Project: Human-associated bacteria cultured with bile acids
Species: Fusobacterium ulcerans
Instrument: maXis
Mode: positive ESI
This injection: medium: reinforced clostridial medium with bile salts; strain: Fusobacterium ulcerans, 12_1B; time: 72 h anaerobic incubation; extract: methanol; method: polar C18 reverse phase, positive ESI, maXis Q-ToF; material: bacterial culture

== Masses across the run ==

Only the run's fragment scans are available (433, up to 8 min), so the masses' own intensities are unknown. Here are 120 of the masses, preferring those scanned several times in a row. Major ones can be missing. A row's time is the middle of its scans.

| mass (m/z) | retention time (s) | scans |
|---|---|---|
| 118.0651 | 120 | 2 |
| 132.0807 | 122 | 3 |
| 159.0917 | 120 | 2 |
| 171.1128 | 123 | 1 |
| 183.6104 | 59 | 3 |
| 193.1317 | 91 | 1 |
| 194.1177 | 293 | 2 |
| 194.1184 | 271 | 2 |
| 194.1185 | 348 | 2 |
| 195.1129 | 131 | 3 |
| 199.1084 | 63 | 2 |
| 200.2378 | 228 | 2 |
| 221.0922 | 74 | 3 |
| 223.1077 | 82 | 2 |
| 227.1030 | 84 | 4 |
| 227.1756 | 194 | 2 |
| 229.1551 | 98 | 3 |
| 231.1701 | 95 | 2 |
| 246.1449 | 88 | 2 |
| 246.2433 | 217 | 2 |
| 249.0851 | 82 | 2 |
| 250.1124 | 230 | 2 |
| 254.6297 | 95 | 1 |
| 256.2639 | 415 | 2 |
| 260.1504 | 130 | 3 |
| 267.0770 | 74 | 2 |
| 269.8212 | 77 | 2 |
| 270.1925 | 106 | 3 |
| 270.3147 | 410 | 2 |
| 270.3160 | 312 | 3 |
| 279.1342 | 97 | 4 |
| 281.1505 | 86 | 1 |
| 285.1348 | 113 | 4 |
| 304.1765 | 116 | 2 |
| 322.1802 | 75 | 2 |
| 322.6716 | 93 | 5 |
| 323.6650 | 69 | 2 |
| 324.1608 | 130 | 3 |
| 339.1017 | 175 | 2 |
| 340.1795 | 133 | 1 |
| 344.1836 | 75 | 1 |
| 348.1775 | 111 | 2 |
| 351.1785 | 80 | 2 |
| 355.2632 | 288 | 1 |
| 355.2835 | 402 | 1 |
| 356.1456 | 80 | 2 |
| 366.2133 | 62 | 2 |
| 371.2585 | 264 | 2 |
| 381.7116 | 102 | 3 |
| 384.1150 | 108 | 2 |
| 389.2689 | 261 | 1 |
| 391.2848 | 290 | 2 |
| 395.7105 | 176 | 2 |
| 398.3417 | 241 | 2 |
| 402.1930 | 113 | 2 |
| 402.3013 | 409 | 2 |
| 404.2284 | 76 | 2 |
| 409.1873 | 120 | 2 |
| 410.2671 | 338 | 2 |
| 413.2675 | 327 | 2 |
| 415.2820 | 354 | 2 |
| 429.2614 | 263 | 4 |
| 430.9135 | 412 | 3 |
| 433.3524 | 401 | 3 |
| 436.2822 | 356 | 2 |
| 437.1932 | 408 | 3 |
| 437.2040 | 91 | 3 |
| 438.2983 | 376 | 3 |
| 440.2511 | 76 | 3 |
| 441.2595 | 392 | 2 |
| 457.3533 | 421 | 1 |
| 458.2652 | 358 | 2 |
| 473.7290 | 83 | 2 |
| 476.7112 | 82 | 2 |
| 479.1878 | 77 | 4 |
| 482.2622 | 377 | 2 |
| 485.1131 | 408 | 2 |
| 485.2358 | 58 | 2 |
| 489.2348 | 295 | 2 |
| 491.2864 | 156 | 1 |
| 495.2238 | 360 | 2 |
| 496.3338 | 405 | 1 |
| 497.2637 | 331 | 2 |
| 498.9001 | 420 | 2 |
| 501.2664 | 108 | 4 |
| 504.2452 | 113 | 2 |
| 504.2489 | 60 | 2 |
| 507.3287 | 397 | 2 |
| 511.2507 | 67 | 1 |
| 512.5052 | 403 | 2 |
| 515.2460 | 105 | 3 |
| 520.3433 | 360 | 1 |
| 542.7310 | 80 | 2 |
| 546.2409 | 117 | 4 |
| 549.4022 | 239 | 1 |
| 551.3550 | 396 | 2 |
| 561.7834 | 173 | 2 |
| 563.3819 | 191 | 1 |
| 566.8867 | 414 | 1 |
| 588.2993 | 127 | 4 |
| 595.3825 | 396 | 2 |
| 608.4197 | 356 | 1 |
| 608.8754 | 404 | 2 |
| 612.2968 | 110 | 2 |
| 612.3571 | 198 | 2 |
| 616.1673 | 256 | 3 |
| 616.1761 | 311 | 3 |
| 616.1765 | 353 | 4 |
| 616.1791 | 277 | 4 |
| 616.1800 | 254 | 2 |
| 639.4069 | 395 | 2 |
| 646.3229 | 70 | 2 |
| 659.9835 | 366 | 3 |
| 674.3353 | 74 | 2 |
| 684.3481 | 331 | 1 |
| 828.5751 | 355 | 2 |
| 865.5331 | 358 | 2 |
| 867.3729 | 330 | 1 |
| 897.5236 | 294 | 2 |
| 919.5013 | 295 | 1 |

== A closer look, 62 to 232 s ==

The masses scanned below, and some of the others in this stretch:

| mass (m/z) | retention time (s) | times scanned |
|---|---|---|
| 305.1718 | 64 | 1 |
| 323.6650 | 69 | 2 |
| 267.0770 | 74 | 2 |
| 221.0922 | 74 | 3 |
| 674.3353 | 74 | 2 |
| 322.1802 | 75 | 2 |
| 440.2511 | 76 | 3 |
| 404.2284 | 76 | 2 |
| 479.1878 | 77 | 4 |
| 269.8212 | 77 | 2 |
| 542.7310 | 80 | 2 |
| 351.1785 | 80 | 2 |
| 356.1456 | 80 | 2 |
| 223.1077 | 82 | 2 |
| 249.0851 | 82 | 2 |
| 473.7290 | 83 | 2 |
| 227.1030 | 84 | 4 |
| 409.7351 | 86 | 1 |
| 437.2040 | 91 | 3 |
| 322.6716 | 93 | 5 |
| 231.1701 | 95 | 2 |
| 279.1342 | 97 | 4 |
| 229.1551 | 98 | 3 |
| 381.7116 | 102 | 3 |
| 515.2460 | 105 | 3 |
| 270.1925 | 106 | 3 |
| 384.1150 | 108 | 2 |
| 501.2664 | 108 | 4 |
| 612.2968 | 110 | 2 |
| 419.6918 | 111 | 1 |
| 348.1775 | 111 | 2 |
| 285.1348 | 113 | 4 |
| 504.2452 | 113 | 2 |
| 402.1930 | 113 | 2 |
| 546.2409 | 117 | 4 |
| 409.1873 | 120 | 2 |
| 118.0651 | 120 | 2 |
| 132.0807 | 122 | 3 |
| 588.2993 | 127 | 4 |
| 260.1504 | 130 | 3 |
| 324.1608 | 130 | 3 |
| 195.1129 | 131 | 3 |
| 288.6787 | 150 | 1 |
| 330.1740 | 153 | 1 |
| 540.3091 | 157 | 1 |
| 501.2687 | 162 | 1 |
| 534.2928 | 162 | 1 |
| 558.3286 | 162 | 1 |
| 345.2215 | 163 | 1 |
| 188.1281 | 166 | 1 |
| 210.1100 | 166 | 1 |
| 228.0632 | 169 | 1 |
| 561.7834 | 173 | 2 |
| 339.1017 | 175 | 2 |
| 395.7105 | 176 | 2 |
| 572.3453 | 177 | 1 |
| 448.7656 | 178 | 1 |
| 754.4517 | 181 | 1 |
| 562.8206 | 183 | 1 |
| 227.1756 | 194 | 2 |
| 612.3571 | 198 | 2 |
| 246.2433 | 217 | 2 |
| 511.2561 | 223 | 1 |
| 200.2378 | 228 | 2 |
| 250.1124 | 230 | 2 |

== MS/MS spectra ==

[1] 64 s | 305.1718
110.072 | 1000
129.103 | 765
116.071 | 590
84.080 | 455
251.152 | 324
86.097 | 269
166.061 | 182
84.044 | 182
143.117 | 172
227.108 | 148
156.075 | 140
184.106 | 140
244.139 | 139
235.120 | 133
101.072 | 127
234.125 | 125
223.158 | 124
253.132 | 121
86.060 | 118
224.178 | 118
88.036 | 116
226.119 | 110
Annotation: Small ions: 129.103 C6H13N2O+, 116.071 C5H10NO2+, 86.097 C5H12N+, 86.060 C4H8NO+, 84.080 C5H10N+, 84.044 C4H6NO+. Commonly read as 86.097 (leucine or isoleucine immonium), 84.080 (lysine or pipecolate immonium), 84.044 (glutamate or glutamine fragment), though other structures fit.

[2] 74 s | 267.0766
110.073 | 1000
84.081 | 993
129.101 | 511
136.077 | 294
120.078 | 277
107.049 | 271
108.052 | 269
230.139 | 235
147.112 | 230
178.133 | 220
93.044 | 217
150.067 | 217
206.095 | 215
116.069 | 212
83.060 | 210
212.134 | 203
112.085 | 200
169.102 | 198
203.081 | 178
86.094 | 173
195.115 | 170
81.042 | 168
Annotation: Small ions: 147.112 C6H15N2O2+, 93.044 C5H5N2+, 84.081 C5H10N+, 83.060 C4H7N2+. Commonly read as 84.081 (lysine or pipecolate immonium), though other structures fit.

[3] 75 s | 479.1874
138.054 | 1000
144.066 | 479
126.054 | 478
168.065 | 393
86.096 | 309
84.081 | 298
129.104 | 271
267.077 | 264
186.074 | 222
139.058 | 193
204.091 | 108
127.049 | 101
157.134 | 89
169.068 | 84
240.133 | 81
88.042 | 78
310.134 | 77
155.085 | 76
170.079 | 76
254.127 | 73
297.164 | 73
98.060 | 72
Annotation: C19H31N2O12+; most likely C19H30N2O12 as [M+H]+. No structure assigned.

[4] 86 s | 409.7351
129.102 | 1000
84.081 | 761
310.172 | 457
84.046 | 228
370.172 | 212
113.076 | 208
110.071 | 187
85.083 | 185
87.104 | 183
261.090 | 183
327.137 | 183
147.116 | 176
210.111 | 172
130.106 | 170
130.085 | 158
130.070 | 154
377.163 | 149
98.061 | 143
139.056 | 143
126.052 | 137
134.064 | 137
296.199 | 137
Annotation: Small ions: 147.116 C11H15+, 110.071 C5H8N3+, 84.081 C5H10N+. Commonly read as 110.071 (histidine immonium), 84.081 (lysine or pipecolate immonium), though other structures fit.

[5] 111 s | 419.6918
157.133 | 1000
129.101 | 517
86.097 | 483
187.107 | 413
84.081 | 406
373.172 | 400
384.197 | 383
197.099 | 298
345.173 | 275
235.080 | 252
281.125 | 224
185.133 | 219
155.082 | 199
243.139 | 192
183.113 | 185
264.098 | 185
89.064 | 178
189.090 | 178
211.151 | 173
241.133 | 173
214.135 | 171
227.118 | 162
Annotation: Small ions: 86.097 C5H12N+, 84.081 C5H10N+. Commonly read as 86.097 (leucine or isoleucine immonium), 84.081 (lysine or pipecolate immonium), though other structures fit.

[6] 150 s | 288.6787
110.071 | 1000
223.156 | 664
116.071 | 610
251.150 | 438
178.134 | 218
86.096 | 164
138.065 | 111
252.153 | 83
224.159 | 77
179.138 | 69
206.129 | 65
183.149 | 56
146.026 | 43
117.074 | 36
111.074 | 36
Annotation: Small ions: 86.096 C5H12N+. Commonly read as 86.096 (leucine or isoleucine immonium), though other structures fit.

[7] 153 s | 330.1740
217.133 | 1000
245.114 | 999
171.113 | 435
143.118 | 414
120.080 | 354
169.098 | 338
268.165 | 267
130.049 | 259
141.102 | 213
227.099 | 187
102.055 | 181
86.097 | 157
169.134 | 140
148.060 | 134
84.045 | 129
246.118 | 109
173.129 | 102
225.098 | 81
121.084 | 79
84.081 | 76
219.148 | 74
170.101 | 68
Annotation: Small ions: 143.118 C7H15N2O+, 130.049 C5H8NO3+, 120.080 C8H10N+, 102.055 C4H8NO2+, 86.097 C5H12N+, 84.081 C5H10N+, 84.045 C4H6NO+. Commonly read as 120.080 (phenylalanine immonium), 86.097 (leucine or isoleucine immonium), though other structures fit.

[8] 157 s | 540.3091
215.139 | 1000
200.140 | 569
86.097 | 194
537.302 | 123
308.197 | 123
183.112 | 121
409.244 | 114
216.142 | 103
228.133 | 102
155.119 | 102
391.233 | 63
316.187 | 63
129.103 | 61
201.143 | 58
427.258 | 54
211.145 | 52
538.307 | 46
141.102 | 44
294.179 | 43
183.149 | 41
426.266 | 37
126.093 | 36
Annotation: Small ions: 86.097 C5H12N+. Commonly read as 86.097 (leucine or isoleucine immonium), though other structures fit. Candidate ion formulas, none certain: C27H46N3O6S+ 0.21.

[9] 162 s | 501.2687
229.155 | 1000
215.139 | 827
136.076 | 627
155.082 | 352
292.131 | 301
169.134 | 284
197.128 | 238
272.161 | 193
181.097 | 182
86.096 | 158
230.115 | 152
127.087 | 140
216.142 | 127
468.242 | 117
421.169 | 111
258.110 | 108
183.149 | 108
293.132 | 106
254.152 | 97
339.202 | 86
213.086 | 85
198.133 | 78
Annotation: Small ions: 136.076 C8H10NO+, 127.087 C6H11N2O+, 86.096 C5H12N+. Commonly read as 136.076 (tyrosine immonium), 86.096 (leucine or isoleucine immonium), though other structures fit.

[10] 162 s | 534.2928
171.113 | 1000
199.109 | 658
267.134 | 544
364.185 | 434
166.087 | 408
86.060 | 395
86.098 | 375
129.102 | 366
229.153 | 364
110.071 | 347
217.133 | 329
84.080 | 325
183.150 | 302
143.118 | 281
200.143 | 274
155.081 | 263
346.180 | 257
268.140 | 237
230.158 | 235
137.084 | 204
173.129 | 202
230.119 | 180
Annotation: Tentative composition C26H40N5O7+. Confidence 0.55.
Peak formulas, by exact mass:
  346.180 C23H24NO2+
  267.134 C13H19N2O4+
  230.119 C14H16NO2+
  217.133 C13H17N2O+
  200.143 C14H18N+
  183.150 C10H19N2O+
  173.129 C8H17N2O2+
  171.113 C8H15N2O2+
  155.081 C7H11N2O2+
  143.118 C7H15N2O+
  137.084 C8H11NO+•
  129.102 C6H13N2O+
  110.071 C5H8N3+
  86.060 C4H8NO+

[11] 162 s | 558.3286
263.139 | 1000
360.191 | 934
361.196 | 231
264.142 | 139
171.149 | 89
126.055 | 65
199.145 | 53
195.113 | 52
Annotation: Likely CC(C)C(N)C(=O)NC(C(=O)N1CCCC1C(=O)N1CCCC1C(=O)NC(Cc1ccccc1)C(=O)O)C(C)C or a close isomer (C29H43N5O6, [M+H]+). Confidence 0.78. Likely class: Polypeptides.
Peak formulas, by exact mass:
  360.191 C19H26N3O4+ (C10H18N2O2 lost)
  263.139 C14H19N2O3+
  199.145 C10H19N2O2+
  195.113 C10H15N2O2+
  171.149 C9H19N2O+
  126.055 C6H8NO2+

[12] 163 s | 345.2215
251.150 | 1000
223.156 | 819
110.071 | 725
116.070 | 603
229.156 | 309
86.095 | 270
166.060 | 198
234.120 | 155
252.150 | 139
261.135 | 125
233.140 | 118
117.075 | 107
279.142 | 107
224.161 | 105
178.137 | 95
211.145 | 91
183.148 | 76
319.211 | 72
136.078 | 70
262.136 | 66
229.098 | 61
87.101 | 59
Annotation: Small ions: 110.071 C5H8N3+, 86.095 C5H12N+. Commonly read as 110.071 (histidine immonium), 86.095 (leucine or isoleucine immonium), though other structures fit.

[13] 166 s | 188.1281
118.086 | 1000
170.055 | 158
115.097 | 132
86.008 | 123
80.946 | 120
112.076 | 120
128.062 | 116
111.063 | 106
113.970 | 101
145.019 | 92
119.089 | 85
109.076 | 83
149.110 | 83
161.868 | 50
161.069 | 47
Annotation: C9H18NO3+; most likely C9H17NO3 as [M+H]+. No structure assigned. Confidence 0.88.
Peak formulas, by exact mass:
  118.086 C5H12NO2+ (C4H6O lost)
  112.076 C6H10NO+ (C3H8O2 lost)

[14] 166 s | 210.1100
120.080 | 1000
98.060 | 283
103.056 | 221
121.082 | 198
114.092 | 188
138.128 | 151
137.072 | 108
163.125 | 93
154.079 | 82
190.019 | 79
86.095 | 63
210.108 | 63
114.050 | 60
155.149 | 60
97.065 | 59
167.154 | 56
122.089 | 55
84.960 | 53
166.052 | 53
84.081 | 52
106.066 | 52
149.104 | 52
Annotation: Elutes with scan 13, and together they fit one molecule, C9H17NO3, as [M+H]+ there and [M+Na]+ here. That would make the ion C9H17NNaO3+.
Peak formulas, by exact mass:
  210.108 C9H17NNaO3+ precursor
  120.080 C8H10N+
  114.092 C6H12NO+ (C3H5NaO2 lost)
  98.060 C5H8NO+ (C4H9NaO2 lost)
  97.065 C6H9O+ (C3H8NNaO2 lost)
  84.081 C5H10N+ (C4H7NaO3 lost)

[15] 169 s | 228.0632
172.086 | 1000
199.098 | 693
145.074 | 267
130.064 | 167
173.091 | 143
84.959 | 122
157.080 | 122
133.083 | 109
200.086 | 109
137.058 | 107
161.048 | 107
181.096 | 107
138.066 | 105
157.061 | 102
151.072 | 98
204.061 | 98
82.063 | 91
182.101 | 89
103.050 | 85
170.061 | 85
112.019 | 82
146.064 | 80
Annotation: Composition C11H11NNaO3+; not identified further. This ion alone may not settle the call.

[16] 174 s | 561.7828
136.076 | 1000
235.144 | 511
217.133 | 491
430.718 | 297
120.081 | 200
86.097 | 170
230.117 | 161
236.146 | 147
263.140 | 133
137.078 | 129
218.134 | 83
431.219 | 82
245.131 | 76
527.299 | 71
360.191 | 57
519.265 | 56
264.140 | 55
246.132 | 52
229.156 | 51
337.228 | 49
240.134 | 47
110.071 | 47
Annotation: Small ions: 120.081 C8H10N+, 86.097 C5H12N+. Commonly read as 120.081 (phenylalanine immonium), 86.097 (leucine or isoleucine immonium), though other structures fit.

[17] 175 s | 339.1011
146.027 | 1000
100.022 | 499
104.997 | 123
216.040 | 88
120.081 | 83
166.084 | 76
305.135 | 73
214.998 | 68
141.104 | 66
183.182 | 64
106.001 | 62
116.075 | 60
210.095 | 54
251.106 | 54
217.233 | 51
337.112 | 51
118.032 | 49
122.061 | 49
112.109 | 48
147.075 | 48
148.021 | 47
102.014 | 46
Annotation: Tentative composition C15H19N2O5S+. Confidence 0.55.
Peak formulas, by exact mass:
  210.095 C11H16NOS+ (C4H3NO4 lost)
  148.021 C8H6NS+ (C7H13NO5 lost)
  146.027 C5H8NO2S+ (C10H11NO3 lost)
  122.061 C7H8NO+
  120.081 C8H10N+
  118.032 C4H8NOS+
  100.022 C4H6NS+

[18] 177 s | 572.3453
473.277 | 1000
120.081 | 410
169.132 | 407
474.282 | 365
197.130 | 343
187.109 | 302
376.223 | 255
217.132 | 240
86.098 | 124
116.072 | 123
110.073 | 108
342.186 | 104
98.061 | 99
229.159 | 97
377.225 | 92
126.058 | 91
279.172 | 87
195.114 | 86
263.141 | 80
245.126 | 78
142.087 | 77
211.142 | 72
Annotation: Tentatively CC(C)CC(NC(=O)C(Cc1ccccc1)NC(=O)C1CCCN1C(=O)C1CCCN1C(=O)C(N)C(C)C)C(=O)O or a related isomer (C30H45N5O6, [M+H]+). Confidence 0.51.
Peak formulas, by exact mass:
  473.277 C25H37N4O5+ (C5H9NO lost)
  376.223 C20H30N3O4+ (C10H16N2O2 lost)
  229.159 C16H21O+
  187.109 C8H15N2O3+
  142.087 C7H12NO2+
  120.081 C8H10N+
Candidates for C30H45N5O6 [M+H]+, with the chance of each:
  CC(C)CC(NC(=O)C(Cc1ccccc1)NC(=O)C1CCCN1C(=O)C1CCCN1C(=O)C(N)C(C)C)C(=O)O: 18%
  CCC(C)C(NC(=O)C(Cc1ccccc1)NC(=O)C1CCCN1C(=O)C1CCCN1C(=O)C(N)C(C)C)C(=O)O (in silico): 3%
  other: 79%

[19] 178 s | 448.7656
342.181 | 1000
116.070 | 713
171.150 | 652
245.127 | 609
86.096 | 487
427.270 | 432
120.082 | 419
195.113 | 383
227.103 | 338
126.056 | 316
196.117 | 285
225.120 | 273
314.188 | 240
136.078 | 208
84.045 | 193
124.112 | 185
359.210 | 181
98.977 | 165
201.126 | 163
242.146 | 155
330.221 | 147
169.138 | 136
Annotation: Small ions: 126.056 C6H8NO2+, 124.112 C8H14N+, 120.082 C8H10N+, 116.070 C5H10NO2+, 86.096 C5H12N+, 84.045 C4H6NO+. Commonly read as 120.082 (phenylalanine immonium), 86.096 (leucine or isoleucine immonium), 84.045 (glutamate or glutamine fragment), though other structures fit.

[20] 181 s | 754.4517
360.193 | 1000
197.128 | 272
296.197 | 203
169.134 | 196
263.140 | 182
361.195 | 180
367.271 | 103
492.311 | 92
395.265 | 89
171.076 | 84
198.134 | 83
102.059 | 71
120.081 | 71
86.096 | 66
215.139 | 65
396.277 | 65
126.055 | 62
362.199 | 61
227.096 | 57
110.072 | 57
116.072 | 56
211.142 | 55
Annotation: C39H60N7O8+; most likely C39H59N7O8 as [M+H]+. No structure assigned. Confidence 0.87. Likely class: Polypeptides.
Peak formulas, by exact mass:
  296.197 C15H26N3O3+
  263.140 C14H19N2O3+
  215.139 C10H19N2O3+
  197.128 C10H17N2O2+
  171.076 C7H11N2O3+
  169.134 C9H17N2O+
  126.055 C6H8NO2+
  120.081 C8H10N+
  86.096 C5H12N+
Candidates for C39H59N7O8 [M+H]+, with the chance of each:
  CC(C)C(N)C(=O)N1CCCC1C(=O)NC(C(=O)NC(C(=O)N1CCCC1C(=O)N1CCCC1C(=O)NC(Cc1ccccc1)C(=O)O)C(C)C)C(C)C (in silico): 19%
  CC(C)C(NC(=O)C1CCCN1)C(=O)NC(C(=O)NC(C(=O)N1CCCC1C(=O)N1CCCC1C(=O)NC(Cc1ccccc1)C(=O)O)C(C)C)C(C)C (in silico): 3%
  other: 78%

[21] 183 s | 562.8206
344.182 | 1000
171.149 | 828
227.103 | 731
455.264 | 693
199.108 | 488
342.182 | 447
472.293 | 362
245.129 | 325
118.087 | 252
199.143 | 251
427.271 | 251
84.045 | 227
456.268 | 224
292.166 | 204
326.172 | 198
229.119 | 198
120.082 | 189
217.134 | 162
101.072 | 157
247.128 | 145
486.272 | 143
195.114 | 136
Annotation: Small ions: 118.087 C5H12NO2+, 101.072 C4H9N2O+, 84.045 C4H6NO+. Commonly read as 84.045 (glutamate or glutamine fragment), though other structures fit.

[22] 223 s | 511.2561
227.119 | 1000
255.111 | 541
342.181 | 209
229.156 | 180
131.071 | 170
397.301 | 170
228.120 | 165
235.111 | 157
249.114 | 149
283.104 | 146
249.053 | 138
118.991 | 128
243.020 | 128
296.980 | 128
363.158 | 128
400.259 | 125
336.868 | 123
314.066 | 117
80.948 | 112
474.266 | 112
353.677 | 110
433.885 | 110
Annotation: Small ions: 131.071 C6H11O3+.

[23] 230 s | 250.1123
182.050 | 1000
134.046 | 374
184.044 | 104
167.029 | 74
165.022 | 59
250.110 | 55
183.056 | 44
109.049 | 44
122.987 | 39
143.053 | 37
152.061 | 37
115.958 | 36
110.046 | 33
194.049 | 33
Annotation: Neutral losses: C5H8 to 182.050.

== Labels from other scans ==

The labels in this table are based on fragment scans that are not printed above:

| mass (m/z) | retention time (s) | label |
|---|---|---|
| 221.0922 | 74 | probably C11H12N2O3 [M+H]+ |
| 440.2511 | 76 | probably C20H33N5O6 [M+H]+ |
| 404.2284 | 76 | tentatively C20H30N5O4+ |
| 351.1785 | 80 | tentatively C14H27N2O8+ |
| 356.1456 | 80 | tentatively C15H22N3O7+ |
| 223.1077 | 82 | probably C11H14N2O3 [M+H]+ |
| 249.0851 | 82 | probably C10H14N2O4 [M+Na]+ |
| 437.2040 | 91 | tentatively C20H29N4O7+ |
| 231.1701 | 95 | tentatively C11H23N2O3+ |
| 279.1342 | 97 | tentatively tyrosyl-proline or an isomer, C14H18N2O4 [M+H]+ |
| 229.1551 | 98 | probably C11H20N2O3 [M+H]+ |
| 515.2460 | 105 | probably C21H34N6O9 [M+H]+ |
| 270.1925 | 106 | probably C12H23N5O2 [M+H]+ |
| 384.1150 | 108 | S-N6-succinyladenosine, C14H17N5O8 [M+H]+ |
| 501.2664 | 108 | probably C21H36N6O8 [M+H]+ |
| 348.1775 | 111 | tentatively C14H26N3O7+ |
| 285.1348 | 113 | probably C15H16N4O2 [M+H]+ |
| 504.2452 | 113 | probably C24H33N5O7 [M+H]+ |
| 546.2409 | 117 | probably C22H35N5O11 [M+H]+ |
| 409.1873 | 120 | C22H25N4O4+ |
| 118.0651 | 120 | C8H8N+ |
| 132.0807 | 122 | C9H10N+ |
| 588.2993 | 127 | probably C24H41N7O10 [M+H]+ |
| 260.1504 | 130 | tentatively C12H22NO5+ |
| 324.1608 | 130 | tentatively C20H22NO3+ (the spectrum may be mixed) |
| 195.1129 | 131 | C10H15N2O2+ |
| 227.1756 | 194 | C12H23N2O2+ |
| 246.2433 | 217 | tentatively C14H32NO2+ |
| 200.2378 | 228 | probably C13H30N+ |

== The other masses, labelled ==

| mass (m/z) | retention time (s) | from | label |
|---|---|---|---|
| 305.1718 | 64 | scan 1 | unlabelled |
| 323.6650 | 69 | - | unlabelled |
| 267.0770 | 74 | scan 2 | unlabelled |
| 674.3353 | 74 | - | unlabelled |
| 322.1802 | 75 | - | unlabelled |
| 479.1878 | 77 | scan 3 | probably C19H30N2O12 [M+H]+ |
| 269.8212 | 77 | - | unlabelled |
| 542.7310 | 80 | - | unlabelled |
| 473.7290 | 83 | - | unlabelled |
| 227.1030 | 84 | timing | probably [M+H]+ of the molecule that gives 249.0851 (C10H14N2O4) |
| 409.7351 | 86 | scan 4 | unlabelled |
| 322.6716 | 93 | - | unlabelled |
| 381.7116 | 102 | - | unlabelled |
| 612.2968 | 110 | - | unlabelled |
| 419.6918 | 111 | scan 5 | unlabelled |
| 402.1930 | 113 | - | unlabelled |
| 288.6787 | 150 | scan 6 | unlabelled |
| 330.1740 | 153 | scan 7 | unlabelled |
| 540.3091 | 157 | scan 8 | unlabelled |
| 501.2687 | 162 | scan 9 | unlabelled |
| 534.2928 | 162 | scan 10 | tentatively C26H40N5O7+ |
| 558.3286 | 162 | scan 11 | likely CC(C)C(N)C(=O)NC(C(=O)N1CCCC1C(=O)N1CCCC1C(=O)NC(Cc1ccccc1)C(=O)O)C(C)C or an isomer, C29H43N5O6 [M+H]+ |
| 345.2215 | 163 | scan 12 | unlabelled |
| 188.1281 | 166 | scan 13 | probably C9H17NO3 [M+H]+ |
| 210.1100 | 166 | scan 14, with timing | probably [M+Na]+ of the molecule that gives 188.1281 (C9H17NO3) |
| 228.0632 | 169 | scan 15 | probably C11H11NNaO3+ |
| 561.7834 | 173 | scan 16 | unlabelled |
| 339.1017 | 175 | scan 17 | tentatively C15H19N2O5S+ |
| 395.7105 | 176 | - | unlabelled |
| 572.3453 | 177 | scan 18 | tentatively CC(C)CC(NC(=O)C(Cc1ccccc1)NC(=O)C1CCCN1C(=O)C1CCCN1C(=O)C(N)C(C)C)C(=O)O or an isomer, C30H45N5O6 [M+H]+ |
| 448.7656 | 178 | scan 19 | unlabelled |
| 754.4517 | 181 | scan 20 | probably C39H59N7O8 [M+H]+ |
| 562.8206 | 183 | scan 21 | unlabelled |
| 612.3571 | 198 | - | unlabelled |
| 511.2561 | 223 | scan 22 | unlabelled |
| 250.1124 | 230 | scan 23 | unlabelled |

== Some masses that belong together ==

- At 82 s, 2 masses probably come from one molecule, C10H14N2O4: 249.0851 [M+Na]+ and 227.1030 [M+H]+.
- At 166 s, 2 masses probably come from one molecule, C9H17NO3: 188.1281 [M+H]+ and 210.1100 [M+Na]+.